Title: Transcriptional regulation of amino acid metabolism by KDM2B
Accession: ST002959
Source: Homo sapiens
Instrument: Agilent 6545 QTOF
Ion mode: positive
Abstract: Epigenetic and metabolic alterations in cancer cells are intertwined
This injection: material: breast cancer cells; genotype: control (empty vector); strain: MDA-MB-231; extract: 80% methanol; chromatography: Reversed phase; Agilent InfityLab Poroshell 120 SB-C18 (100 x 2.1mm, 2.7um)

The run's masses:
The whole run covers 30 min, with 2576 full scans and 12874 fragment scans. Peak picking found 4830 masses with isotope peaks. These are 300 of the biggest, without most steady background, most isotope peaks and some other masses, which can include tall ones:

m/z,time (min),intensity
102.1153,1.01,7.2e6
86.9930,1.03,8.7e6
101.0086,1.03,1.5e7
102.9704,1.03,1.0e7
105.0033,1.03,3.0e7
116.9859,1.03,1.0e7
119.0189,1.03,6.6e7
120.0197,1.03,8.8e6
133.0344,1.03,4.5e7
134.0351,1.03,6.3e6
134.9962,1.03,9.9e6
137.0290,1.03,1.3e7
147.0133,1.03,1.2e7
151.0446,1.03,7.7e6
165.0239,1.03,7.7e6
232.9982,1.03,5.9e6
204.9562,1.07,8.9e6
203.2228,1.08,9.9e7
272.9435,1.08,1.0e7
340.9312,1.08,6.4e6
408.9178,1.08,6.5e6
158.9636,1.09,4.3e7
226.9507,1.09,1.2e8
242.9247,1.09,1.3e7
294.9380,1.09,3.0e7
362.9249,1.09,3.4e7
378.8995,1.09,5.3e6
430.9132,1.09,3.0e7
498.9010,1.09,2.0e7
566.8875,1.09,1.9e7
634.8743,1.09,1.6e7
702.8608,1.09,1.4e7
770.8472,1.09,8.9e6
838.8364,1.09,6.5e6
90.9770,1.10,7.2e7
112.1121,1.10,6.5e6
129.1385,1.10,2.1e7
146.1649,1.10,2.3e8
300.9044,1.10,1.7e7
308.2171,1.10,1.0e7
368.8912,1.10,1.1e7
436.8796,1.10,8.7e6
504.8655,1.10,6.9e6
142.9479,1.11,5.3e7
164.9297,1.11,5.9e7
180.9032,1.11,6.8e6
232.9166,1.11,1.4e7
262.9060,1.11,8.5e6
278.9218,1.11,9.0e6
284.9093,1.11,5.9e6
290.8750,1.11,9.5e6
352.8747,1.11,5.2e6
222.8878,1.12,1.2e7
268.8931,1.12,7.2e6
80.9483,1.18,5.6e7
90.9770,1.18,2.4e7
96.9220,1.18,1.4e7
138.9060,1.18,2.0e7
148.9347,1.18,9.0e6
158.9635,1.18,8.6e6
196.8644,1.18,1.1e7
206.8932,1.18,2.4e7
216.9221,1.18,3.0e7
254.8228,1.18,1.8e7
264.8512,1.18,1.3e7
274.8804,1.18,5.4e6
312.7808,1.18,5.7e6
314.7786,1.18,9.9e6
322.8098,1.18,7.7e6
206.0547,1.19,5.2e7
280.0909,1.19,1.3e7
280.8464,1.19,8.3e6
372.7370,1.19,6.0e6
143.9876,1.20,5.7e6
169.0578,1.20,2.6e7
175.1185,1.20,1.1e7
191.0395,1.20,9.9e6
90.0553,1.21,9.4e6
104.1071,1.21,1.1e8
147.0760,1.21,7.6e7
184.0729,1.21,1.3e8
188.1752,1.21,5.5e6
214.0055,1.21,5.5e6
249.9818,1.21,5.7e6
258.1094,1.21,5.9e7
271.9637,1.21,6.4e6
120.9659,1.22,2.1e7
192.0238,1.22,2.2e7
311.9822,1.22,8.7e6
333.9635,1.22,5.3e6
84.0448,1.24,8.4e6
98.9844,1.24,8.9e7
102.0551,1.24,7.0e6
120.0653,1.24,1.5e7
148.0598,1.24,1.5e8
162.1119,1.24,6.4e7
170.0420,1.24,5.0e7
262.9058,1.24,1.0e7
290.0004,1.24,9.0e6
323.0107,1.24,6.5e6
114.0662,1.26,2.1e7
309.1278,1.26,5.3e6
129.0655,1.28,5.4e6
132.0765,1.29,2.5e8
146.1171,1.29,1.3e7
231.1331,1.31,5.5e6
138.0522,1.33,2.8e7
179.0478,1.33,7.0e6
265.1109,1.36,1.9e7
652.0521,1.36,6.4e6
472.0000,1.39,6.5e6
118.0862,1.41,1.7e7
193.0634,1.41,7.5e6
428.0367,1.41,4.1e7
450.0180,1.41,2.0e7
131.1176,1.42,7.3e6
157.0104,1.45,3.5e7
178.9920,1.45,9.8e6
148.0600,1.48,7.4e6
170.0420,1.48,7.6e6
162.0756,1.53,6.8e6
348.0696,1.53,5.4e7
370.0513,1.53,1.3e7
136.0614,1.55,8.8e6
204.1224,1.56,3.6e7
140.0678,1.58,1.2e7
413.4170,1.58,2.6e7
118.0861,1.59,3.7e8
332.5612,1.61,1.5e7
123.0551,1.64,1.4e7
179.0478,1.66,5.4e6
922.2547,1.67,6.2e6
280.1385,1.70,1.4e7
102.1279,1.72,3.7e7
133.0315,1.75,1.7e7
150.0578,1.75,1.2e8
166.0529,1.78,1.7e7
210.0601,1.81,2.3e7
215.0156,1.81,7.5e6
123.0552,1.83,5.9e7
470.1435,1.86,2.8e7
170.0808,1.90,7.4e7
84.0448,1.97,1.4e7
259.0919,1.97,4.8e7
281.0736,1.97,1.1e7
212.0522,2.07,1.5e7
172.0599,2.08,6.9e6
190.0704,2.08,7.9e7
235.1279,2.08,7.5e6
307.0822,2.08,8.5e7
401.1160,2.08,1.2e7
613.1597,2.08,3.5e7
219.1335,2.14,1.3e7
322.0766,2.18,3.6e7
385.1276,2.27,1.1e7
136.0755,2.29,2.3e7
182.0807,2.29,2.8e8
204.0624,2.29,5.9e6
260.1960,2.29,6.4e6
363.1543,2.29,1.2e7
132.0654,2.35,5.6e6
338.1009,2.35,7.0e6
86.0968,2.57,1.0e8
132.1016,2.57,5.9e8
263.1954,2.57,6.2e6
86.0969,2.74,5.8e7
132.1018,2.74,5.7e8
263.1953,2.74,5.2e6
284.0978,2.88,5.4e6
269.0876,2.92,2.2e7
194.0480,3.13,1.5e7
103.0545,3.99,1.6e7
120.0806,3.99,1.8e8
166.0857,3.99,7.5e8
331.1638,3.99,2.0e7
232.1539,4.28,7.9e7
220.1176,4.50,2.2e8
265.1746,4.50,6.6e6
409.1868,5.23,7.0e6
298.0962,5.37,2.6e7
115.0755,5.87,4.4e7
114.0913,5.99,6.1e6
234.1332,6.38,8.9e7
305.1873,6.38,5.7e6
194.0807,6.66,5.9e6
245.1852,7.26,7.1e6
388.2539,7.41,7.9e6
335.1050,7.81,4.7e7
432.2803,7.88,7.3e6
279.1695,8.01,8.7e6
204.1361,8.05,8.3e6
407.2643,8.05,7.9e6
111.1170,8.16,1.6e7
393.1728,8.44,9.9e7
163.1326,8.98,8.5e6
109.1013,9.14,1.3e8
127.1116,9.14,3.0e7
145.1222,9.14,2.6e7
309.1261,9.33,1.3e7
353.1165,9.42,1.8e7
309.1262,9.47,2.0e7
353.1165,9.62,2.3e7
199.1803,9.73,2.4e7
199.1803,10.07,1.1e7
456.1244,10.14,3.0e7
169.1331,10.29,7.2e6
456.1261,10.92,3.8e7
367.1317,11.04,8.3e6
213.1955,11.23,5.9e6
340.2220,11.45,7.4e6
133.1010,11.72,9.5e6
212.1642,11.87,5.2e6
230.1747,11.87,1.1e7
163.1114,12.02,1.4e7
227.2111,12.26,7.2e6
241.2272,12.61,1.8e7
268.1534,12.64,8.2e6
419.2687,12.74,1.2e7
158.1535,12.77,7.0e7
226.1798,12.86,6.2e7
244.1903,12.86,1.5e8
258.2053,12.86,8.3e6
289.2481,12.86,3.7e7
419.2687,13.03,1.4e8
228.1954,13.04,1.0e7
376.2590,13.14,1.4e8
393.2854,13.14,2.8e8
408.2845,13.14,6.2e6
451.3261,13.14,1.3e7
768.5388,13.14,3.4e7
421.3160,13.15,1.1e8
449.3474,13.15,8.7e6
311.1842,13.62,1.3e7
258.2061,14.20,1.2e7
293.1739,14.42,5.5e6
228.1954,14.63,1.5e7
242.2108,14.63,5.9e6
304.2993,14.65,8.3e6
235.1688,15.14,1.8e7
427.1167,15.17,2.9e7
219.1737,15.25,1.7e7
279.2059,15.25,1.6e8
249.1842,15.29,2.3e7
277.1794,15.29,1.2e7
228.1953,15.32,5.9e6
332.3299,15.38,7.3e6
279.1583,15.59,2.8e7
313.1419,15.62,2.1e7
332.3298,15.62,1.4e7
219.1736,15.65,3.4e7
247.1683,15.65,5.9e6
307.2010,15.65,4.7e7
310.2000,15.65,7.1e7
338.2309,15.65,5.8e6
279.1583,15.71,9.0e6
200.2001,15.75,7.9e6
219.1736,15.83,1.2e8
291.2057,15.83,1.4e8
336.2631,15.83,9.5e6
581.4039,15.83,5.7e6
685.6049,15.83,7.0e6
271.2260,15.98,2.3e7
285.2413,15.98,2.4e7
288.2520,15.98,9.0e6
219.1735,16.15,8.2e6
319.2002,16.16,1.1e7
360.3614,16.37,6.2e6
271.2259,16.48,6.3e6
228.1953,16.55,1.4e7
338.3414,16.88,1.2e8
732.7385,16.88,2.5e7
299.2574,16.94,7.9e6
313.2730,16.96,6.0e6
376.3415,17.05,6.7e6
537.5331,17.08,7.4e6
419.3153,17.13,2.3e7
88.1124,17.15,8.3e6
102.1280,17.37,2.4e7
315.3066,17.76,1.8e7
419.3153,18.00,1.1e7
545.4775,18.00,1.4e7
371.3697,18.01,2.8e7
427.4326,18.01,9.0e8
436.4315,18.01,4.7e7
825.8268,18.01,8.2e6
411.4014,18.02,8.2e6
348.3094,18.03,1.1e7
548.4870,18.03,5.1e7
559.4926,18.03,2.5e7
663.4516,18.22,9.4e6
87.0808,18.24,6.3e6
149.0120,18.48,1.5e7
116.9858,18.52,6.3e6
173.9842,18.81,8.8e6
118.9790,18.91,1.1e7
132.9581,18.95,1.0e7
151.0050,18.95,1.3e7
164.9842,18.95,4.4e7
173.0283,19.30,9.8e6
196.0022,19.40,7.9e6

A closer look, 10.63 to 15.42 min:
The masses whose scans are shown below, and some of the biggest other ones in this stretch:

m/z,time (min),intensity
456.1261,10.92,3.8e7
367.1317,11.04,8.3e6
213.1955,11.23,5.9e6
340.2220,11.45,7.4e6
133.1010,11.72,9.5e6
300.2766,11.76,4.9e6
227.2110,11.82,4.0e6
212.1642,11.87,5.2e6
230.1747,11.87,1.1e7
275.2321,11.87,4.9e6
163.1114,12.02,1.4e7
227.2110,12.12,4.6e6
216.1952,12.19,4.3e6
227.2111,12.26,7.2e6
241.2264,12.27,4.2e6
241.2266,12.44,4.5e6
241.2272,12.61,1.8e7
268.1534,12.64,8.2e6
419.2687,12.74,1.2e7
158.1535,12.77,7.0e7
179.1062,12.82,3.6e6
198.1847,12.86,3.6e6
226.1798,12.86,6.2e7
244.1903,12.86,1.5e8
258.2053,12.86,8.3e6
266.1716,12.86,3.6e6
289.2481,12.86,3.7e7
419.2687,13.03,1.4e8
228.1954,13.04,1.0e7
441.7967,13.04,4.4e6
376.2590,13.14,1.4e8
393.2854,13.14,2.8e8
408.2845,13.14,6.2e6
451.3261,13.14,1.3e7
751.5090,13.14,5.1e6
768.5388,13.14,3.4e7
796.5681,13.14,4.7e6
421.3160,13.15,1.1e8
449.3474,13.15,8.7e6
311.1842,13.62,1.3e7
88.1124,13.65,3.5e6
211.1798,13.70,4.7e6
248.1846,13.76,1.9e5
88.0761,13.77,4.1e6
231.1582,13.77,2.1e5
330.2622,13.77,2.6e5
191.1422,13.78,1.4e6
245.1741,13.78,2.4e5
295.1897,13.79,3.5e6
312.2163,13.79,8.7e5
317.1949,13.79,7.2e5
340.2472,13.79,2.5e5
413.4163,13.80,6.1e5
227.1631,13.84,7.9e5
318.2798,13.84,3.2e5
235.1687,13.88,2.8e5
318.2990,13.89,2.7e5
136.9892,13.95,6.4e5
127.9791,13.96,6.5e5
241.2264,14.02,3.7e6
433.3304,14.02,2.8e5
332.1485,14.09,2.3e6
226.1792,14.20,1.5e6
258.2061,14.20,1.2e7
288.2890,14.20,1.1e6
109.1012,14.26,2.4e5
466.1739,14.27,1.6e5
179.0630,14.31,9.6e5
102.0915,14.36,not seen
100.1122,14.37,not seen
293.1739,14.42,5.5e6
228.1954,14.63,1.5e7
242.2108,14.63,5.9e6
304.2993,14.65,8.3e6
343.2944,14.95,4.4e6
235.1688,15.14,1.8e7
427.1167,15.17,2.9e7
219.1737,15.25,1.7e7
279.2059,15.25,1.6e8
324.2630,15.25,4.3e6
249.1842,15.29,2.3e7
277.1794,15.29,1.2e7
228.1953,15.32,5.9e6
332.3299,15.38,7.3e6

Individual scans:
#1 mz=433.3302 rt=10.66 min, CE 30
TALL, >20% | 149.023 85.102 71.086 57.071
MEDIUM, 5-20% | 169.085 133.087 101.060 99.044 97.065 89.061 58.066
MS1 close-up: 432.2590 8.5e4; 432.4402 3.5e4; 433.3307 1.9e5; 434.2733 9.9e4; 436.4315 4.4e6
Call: Ion C27H45O4+, likely [M+H]+ of C27H44O4; structure open. (p = 0.91). Likely class: Benzene and substituted derivatives.
Annotated peaks: 57.071: C4H9+ | 71.086: C5H11+ | 85.102: C6H13+ | 97.065: C6H9O+ | 99.044: C5H7O2+ | 101.060: C5H9O2+ | 149.023: C8H5O3+
Ranked candidates for C27H44O4 [M+H]+: CC(C)CCCCCCCOC(=O)c1ccccc1C(=O)OCCCCCCC(C)C: 0.14 | 2-O-decyl 1-O-nonyl benzene-1,2-dicarboxylate, CCCCCCCCCCOC(=O)c1ccccc1C(=O)OCCCCCCCCC: 0.09 | none of these: 0.77

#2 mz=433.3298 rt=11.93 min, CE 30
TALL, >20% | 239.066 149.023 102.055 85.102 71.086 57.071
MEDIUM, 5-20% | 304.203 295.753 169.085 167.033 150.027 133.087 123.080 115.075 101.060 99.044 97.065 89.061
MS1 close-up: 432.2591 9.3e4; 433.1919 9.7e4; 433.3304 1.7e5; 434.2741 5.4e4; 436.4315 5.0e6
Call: Ion formula C27H45O4+; adduct and structure open. (p = 1.00).
Annotated peaks: 57.071: C4H9+ | 71.086: C5H11+ | 85.102: C6H13+ | 97.065: C6H9O+ | 99.044: C5H7O2+ | 101.060: C5H9O2+ | 115.075: C6H11O2+ | 123.080: C8H11O+ | 149.023: C8H5O3+

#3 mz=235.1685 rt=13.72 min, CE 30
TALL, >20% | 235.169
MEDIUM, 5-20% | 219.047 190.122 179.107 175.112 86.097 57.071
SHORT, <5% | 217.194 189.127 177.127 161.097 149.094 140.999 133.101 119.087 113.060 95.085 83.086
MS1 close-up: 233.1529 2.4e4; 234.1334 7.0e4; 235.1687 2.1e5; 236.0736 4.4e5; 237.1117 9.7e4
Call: Losses from the precursor: C2H6O to 189.127, C4H8 to 179.107. Fragments with one fitting formula: 133.101 C10H13+, 113.060 C6H9O2+, 95.085 C7H11+, 83.086 C6H11+.

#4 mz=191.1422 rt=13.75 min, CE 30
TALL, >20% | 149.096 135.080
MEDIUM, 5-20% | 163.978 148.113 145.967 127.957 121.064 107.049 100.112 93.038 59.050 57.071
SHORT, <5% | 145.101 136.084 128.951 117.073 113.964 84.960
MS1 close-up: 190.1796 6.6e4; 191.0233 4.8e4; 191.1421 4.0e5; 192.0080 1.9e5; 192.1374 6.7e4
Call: Ion C13H19O+, likely [M+H]+ of C13H18O; structure open. (p = 0.78).
Annotated peaks: 57.071: C4H9+ | 59.050: C3H7O+ | 107.049: C7H7O+ | 121.064: C8H9O+ | 135.080: C9H11O+ | 149.096: C10H13O+

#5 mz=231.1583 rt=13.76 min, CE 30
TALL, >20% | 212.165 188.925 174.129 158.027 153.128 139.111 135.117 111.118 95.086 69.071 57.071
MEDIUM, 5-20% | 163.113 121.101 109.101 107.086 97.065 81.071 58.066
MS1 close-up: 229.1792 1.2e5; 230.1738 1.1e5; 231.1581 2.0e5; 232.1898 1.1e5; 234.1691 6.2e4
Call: Ion C12H23O4+, likely [M+H]+ of C12H22O4; structure open. (p = 0.99).
Annotated peaks: 57.071: C4H9+ | 69.071: C5H9+ | 81.071: C6H9+ | 95.086: C7H11+ | 97.065: C6H9O+ | 107.086: C8H11+ | 109.101: C8H13+ | 111.118: C8H15+ | 121.101: C9H13+ | 135.117: C10H15+ | 139.111: C9H15O+ | 153.128: C10H17O+ | 163.113: C11H15O+
Ranked candidates for C12H22O4 [M+H]+: Dodecanedioic acid, O=C(O)CCCCCCCCCCC(=O)O: 0.28 | 11-methoxy-11-oxoundecanoic acid, COC(=O)CCCCCCCCCC(=O)O: 0.12 | none of these: 0.60

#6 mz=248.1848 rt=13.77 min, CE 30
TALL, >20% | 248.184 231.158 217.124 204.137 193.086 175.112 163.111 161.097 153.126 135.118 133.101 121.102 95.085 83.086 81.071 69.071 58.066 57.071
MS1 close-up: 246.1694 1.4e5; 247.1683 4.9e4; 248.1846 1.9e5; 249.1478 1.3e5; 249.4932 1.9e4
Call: Appears at about the same time as scan 5, and together they fit one molecule, C12H22O4, as [M+H]+ there and [M+NH4]+ here. That would make the ion C12H26NO4+.
Annotated peaks: 57.071: C4H9+ | 69.071: C5H9+ | 81.071: C6H9+ | 83.086: C6H11+ | 95.085: C7H11+ | 121.102: C9H13+ | 133.101: C10H13+ | 135.118: C10H15+ | 248.184: C12H26NO4+ (precursor)

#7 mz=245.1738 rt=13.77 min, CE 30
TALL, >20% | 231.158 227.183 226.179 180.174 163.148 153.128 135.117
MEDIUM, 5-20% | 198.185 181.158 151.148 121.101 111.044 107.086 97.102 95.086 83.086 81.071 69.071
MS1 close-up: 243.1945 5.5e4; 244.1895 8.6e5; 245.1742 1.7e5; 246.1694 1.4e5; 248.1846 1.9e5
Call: Ion C13H25O4+, likely [M+H]+ of C13H24O4; structure open. (p = 0.92).
Annotated peaks: 69.071: C5H9+ | 81.071: C6H9+ | 83.086: C6H11+ | 95.086: C7H11+ | 97.102: C7H13+ | 107.086: C8H11+ | 111.044: C6H7O2+ | 121.101: C9H13+ | 135.117: C10H15+ | 151.148: C11H19+ | 153.128: C10H17O+ | 163.148: C12H19+ | 181.158: C12H21O+
Ranked candidates for C13H24O4 [M+H]+: Brassylic acid, O=C(O)CCCCCCCCCCCC(=O)O: 0.12 | 12-methoxy-12-oxododecanoic acid, COC(=O)CCCCCCCCCCC(=O)O: 0.03 | none of these: 0.85

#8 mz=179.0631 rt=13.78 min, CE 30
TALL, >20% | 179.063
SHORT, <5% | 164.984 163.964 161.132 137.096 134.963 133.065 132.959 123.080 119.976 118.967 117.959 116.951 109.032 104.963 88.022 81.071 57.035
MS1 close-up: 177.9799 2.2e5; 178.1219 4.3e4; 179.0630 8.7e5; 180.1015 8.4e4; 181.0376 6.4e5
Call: Not annotated.

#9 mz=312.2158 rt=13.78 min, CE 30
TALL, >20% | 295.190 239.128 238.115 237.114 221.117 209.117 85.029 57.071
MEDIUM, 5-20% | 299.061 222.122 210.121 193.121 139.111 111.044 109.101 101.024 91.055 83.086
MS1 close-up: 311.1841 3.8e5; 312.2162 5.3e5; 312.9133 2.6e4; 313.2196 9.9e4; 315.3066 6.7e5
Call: Ion C17H30NO4+, likely [M+NH4]+ of C17H26O4; structure open.

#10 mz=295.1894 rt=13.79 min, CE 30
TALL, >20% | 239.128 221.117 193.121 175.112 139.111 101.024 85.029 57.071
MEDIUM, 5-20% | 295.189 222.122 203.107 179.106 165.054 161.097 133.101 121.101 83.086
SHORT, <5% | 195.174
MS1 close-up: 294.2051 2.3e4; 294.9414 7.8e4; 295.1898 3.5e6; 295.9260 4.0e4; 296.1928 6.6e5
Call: Comes out with scan 9, and together they fit one molecule, C17H26O4, as [M+NH4]+ there and [M+H]+ here. So this ion is probably C17H27O4+.
Annotated peaks: 57.071: C4H9+ | 83.086: C6H11+ | 85.029: C4H5O2+ | 101.024: C4H5O3+ | 121.101: C9H13+ | 133.101: C10H13+ | 139.111: C9H15O+ | 161.097: C11H13O+ | 165.054: C9H9O3+ | 175.112: C12H15O+ | 221.117: C13H17O3+ | 239.128: C13H19O4+ | 295.189: C17H27O4+ (precursor)

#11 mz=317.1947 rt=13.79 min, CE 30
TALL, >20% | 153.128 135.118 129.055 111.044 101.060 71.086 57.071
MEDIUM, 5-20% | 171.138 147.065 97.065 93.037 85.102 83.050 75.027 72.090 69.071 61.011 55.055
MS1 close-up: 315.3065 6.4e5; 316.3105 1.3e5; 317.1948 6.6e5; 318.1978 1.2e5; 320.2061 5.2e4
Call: Ion C16H29O6+, likely [M+H]+ of C16H28O6; structure open. (p = 0.85).
Annotated peaks: 55.055: C4H7+ | 57.071: C4H9+ | 69.071: C5H9+ | 71.086: C5H11+ | 83.050: C5H7O+ | 85.102: C6H13+ | 97.065: C6H9O+ | 101.060: C5H9O2+ | 111.044: C6H7O2+ | 129.055: C6H9O3+ | 135.118: C10H15+ | 147.065: C6H11O4+ | 153.128: C10H17O+ | 171.138: C10H19O2+

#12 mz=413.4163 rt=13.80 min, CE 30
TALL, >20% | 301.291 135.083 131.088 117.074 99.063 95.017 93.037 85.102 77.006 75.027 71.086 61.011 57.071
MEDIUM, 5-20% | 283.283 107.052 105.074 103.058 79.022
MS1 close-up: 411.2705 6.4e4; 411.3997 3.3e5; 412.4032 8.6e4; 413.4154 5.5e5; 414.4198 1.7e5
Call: Fragments with one fitting formula: 85.102 C6H13+.

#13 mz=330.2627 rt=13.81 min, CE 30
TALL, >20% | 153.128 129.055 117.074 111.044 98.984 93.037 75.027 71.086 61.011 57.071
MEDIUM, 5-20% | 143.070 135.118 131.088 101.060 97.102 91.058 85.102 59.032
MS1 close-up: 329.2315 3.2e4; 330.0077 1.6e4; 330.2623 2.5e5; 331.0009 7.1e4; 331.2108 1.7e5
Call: Ion C18H36NO4+, likely [M+NH4]+ of C18H32O4; structure open. Some main peaks are unassigned, so the spectrum may be mixed.

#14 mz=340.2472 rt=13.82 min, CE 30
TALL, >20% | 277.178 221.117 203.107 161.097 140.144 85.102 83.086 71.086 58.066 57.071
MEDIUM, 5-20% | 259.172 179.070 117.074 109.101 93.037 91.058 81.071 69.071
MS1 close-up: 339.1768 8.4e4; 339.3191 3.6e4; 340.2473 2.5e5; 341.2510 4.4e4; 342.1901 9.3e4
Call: Ion formula C19H34NO4+; adduct and structure open. (p = 1.00).
Annotated peaks: 57.071: C4H9+ | 69.071: C5H9+ | 71.086: C5H11+ | 81.071: C6H9+ | 83.086: C6H11+ | 85.102: C6H13+ | 109.101: C8H13+ | 161.097: C11H13O+

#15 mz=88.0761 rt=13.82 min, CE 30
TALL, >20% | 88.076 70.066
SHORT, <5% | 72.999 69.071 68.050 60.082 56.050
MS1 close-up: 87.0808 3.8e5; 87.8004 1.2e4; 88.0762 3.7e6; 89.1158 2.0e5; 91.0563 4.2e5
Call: Ion formula C4H10NO+; adduct and structure open. (p = 0.92).
Annotated peaks: 56.050: C3H6N+ | 60.082: C3H10N+ | 70.066: C4H8N+ | 88.076: C4H10NO+ (precursor)
Ranked candidates: Diethanolamine, OCCNCCO as [M+H-H2O]+: 0.28 | 1,2-dimethylaziridin-2-ol, CN1CC1(C)O as [M+H]+: 0.05 | 2-(1-Aziridinyl)ethanol, OCCN1CC1 as [M+H]+: 0.04 | none of these: 0.63

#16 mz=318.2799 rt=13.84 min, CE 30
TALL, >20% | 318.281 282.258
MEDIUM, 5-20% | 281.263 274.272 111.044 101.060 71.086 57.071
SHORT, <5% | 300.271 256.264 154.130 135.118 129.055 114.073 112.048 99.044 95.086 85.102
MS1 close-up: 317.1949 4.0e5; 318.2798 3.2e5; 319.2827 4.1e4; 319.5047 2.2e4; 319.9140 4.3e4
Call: Losses from the precursor: H2O to 300.271. Fragments with one fitting formula: 135.118 C10H15+, 111.044 C6H7O2+, 101.060 C5H9O2+, 99.044 C5H7O2+, 95.086 C7H11+, 85.102 C6H13+.

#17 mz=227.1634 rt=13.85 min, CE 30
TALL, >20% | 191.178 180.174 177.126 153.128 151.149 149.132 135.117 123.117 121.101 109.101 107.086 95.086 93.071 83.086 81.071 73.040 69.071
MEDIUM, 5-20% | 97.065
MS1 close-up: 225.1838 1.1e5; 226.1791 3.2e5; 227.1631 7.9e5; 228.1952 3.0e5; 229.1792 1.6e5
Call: Ion C13H23O3+, likely [M+H]+ of C13H22O3; structure open. (p = 0.78).
Annotated peaks: 69.071: C5H9+ | 81.071: C6H9+ | 83.086: C6H11+ | 93.071: C7H9+ | 95.086: C7H11+ | 97.065: C6H9O+ | 107.086: C8H11+ | 109.101: C8H13+ | 121.101: C9H13+ | 123.117: C9H15+ | 135.117: C10H15+ | 151.149: C11H19+ | 153.128: C10H17O+
Ranked candidates for C13H22O3 [M+H]+: Methyl dihydrojasmonate, CCCCCC1C(=O)CCC1CC(=O)OC: 0.43 | none of these: 0.57

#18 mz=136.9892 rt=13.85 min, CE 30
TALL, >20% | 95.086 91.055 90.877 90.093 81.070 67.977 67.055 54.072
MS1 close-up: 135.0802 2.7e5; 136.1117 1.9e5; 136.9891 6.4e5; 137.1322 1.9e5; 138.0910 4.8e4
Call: Probably not a sample metabolite as such: iron adduct ion, FeC2H9O3+. This scan alone may not settle the call. (p = 0.93)

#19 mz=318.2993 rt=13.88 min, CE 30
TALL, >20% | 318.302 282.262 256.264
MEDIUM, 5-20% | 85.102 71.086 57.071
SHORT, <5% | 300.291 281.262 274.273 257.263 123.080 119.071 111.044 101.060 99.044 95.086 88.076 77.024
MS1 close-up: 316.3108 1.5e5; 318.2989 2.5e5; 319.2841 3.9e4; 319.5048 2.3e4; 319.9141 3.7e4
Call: Ion formula C18H40NO3+; adduct and structure open. (p = 0.99).
Annotated peaks: 57.071: C4H9+ | 71.086: C5H11+ | 77.024: C2H5O3+ | 85.102: C6H13+ | 88.076: C4H10NO+ | 95.086: C7H11+ | 99.044: C5H7O2+ | 101.060: C5H9O2+ | 119.071: C5H11O3+ | 123.080: C8H11O+ | 256.264: C16H34NO+ | 300.291: C18H38NO2+ | 318.302: C18H40NO3+ (precursor)

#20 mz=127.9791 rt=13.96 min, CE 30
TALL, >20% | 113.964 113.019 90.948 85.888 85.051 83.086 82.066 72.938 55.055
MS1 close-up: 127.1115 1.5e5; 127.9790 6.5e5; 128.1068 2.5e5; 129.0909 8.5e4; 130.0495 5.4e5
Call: Probably not a sample metabolite as such: iron adduct ion, FeC3H6NO+. This scan alone may not settle the call. (p = 0.92)

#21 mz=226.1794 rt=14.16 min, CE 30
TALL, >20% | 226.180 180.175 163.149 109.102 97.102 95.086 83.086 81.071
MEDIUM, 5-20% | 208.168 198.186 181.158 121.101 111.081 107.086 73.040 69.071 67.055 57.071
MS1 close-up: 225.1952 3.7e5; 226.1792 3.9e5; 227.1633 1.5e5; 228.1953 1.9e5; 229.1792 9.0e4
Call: Ion formula C13H24NO2+; adduct and structure open. (p = 1.00).
Annotated peaks: 57.071: C4H9+ | 67.055: C5H7+ | 69.071: C5H9+ | 81.071: C6H9+ | 83.086: C6H11+ | 95.086: C7H11+ | 97.102: C7H13+ | 107.086: C8H11+ | 109.102: C8H13+ | 111.081: C7H11O+ | 121.101: C9H13+ | 163.149: C12H19+ | 180.175: C12H22N+ | 181.158: C12H21O+ | 198.186: C12H24NO+ | 226.180: C13H24NO2+ (precursor)
Ranked candidates: 13-amino-13-oxotridecanoic acid, NC(=O)CCCCCCCCCCCC(=O)O as [M+H-H2O]+ (in silico): 0.09 | azacyclotetradecane-2,14-dione, O=C1CCCCCCCCCCCC(=O)N1 as [M+H]+: 0.03 | 12-(methylamino)-12-oxododecanoic acid, CNC(=O)CCCCCCCCCCC(=O)O as [M+H-H2O]+: 0.03 | none of these: 0.85

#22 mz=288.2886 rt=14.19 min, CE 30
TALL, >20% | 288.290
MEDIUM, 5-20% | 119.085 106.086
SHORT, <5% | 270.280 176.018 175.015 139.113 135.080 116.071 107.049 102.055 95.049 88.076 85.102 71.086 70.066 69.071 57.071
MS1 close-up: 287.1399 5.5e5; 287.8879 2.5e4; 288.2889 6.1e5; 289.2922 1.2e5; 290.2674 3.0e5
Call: Ion formula C17H38NO2+; adduct and structure open. (p = 0.95).
Annotated peaks: 57.071: C4H9+ | 69.071: C5H9+ | 70.066: C4H8N+ | 71.086: C5H11+ | 85.102: C6H13+ | 88.076: C4H10NO+ | 106.086: C4H12NO2+ | 139.113: C9H15O+ | 270.280: C17H36NO+ | 288.290: C17H38NO2+ (precursor)

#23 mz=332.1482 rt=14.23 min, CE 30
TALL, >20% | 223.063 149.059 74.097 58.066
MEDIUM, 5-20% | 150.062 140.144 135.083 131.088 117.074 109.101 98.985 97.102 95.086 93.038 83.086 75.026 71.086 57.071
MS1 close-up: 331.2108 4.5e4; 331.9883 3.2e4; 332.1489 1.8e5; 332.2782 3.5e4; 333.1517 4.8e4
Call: Ion formula C18H22NO5+; adduct and structure open. (p = 0.95).
Annotated peaks: 57.071: C4H9+ | 71.086: C5H11+ | 83.086: C6H11+ | 95.086: C7H11+ | 97.102: C7H13+ | 109.101: C8H13+ | 149.059: C9H9O2+

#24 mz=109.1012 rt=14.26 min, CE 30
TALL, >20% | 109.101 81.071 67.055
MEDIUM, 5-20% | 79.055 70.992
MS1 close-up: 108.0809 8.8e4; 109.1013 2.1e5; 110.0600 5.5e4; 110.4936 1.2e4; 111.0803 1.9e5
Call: Ion formula C8H13+; adduct and structure open. (p = 1.00).
Annotated peaks: 67.055: C5H7+ | 79.055: C6H7+ | 81.071: C6H9+ | 109.101: C8H13+ (precursor)

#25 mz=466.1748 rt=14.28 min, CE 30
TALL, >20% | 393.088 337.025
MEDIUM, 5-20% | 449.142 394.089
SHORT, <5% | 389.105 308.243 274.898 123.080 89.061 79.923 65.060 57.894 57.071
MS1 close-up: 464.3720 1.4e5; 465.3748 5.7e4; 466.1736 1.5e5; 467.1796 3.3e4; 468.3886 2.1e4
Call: Candidate ion formulas, none certain: C28H24N3O4+ 0.74. If right, neutral C28H23N3O4, [M+H]+.

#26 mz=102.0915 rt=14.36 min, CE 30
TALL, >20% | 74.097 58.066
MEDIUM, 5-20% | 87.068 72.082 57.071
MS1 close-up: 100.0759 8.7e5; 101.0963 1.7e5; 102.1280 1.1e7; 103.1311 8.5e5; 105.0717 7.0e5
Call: Ion formula C5H12NO+; adduct and structure open. (p = 0.94).
Annotated peaks: 57.071: C4H9+ | 58.066: C3H8N+ | 72.082: C4H10N+ | 74.097: C4H12N+

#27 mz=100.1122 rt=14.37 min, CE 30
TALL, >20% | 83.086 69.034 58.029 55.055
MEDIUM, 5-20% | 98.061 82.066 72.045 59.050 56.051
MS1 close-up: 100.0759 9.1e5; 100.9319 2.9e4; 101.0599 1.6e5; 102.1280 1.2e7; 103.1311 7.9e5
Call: Losses from the precursor: NH3 to 83.086, C2H7N to 55.055. Fragments with one fitting formula: 83.086 C6H11+.

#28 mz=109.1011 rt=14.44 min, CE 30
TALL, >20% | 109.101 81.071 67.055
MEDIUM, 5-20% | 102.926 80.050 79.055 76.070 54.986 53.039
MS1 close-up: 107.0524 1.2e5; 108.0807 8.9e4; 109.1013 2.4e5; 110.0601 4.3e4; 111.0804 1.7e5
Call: Ion formula C8H13+; adduct and structure open. (p = 1.00).
Annotated peaks: 53.039: C4H5+ | 67.055: C5H7+ | 79.055: C6H7+ | 81.071: C6H9+ | 109.101: C8H13+ (precursor)

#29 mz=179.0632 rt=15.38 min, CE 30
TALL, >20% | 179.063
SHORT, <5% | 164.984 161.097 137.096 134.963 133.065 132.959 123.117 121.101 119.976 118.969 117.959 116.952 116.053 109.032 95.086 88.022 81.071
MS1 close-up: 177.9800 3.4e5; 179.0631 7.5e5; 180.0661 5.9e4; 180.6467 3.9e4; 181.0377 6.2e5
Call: No annotation.

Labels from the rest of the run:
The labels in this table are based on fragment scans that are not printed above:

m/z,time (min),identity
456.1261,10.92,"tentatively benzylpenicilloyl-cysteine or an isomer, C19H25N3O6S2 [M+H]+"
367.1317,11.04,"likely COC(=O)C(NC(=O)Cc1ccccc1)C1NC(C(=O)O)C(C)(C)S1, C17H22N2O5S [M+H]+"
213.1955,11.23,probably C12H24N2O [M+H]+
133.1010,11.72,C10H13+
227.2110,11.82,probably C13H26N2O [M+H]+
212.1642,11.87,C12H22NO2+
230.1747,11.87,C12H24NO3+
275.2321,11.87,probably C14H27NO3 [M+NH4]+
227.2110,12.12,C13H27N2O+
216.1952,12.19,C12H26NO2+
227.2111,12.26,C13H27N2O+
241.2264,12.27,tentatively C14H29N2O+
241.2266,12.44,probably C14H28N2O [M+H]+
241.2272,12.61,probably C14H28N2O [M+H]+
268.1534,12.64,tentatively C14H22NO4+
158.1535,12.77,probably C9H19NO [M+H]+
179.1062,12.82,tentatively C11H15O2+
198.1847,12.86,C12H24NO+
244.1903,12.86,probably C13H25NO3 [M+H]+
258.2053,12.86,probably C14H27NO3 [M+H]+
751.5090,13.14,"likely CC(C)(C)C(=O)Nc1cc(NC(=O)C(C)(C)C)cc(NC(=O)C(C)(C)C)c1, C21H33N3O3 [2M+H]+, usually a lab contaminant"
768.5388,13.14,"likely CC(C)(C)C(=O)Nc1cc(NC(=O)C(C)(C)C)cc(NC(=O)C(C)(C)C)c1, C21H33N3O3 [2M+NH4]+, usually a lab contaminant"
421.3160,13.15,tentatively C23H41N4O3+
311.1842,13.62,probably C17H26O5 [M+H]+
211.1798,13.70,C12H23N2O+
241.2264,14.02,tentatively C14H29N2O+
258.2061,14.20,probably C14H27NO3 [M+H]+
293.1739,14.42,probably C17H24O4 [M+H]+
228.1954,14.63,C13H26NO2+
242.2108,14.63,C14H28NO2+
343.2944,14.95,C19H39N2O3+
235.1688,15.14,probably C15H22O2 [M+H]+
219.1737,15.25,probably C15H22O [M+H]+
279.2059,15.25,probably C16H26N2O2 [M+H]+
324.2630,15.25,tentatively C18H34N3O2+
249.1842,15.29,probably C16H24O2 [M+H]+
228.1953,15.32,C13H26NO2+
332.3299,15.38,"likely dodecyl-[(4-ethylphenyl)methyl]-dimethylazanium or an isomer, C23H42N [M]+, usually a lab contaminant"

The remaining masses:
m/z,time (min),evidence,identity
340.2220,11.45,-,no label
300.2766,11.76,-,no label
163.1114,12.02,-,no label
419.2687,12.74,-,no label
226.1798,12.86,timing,probably [M+H-H2O]+ of the molecule that gives 244.1903 (C13H25NO3)
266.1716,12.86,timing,probably [M+Na]+ of the molecule that gives 244.1903 (C13H25NO3)
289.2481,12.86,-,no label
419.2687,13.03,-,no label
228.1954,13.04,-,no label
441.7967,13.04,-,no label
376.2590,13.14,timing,"probably [M+H]+ of the molecule that gives 768.5388 (C21H33N3O3), usually a lab contaminant"
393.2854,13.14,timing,"probably [M+NH4]+ of the molecule that gives 768.5388 (C21H33N3O3), usually a lab contaminant"
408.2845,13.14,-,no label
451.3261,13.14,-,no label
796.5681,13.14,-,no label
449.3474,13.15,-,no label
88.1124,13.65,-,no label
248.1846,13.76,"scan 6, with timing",probably [M+NH4]+ of the molecule that gives 231.1582 (C12H22O4)
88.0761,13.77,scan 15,C4H10NO+
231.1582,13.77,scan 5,probably C12H22O4 [M+H]+
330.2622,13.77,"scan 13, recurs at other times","probably C18H32O4 [M+NH4]+ (the spectrum may be mixed) (perhaps background, or a peak's tail)"
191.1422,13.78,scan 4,probably C13H18O [M+H]+
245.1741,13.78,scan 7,probably C13H24O4 [M+H]+
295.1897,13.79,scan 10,probably C17H26O4 [M+H]+
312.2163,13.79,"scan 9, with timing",probably [M+NH4]+ of the molecule that gives 295.1897 (C17H26O4)
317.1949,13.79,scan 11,probably C16H28O6 [M+H]+
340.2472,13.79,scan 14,C19H34NO4+
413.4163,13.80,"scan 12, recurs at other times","no label (perhaps background, or a peak's tail)"
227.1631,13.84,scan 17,probably C13H22O3 [M+H]+
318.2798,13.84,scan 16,no label
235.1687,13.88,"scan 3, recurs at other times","no label (perhaps background, or a peak's tail)"
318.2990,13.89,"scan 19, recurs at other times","C18H40NO3+ (perhaps background, or a peak's tail)"
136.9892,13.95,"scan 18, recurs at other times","probably an iron adduct ion (perhaps background, or a peak's tail)"
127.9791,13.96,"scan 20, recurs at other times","probably an iron adduct ion (perhaps background, or a peak's tail)"
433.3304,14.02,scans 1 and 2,probably C27H44O4 [M+H]+
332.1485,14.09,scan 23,C18H22NO5+
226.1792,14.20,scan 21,C13H24NO2+
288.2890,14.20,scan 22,C17H38NO2+
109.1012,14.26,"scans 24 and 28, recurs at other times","C8H13+ (perhaps background, or a peak's tail)"
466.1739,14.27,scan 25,no label
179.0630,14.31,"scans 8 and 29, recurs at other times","no label (perhaps background, or a peak's tail)"
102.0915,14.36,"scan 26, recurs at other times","C5H12NO+ (not in the survey scan, so doubtful) (perhaps background, or a peak's tail)"
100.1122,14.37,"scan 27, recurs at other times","no label (perhaps background, or a peak's tail)"
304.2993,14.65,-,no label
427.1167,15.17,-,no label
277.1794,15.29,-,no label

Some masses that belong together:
- At 12.86 min, 3 masses probably come from one molecule, C13H25NO3: 244.1903 [M+H]+, 266.1716 [M+Na]+ and 226.1798 [M+H-H2O]+.
- At 13.14 min, 3 masses probably come from one molecule, likely CC(C)(C)C(=O)Nc1cc(NC(=O)C(C)(C)C)cc(NC(=O)C(C)(C)C)c1 (C21H33N3O3), usually a lab contaminant: 768.5388 [2M+NH4]+, 376.2590 [M+H]+ and 393.2854 [M+NH4]+.
- At 13.77 min, 2 masses probably come from one molecule, C12H22O4: 231.1582 [M+H]+ and 248.1846 [M+NH4]+.
- At 13.79 min, 2 masses probably come from one molecule, C17H26O4: 295.1897 [M+H]+ and 312.2163 [M+NH4]+.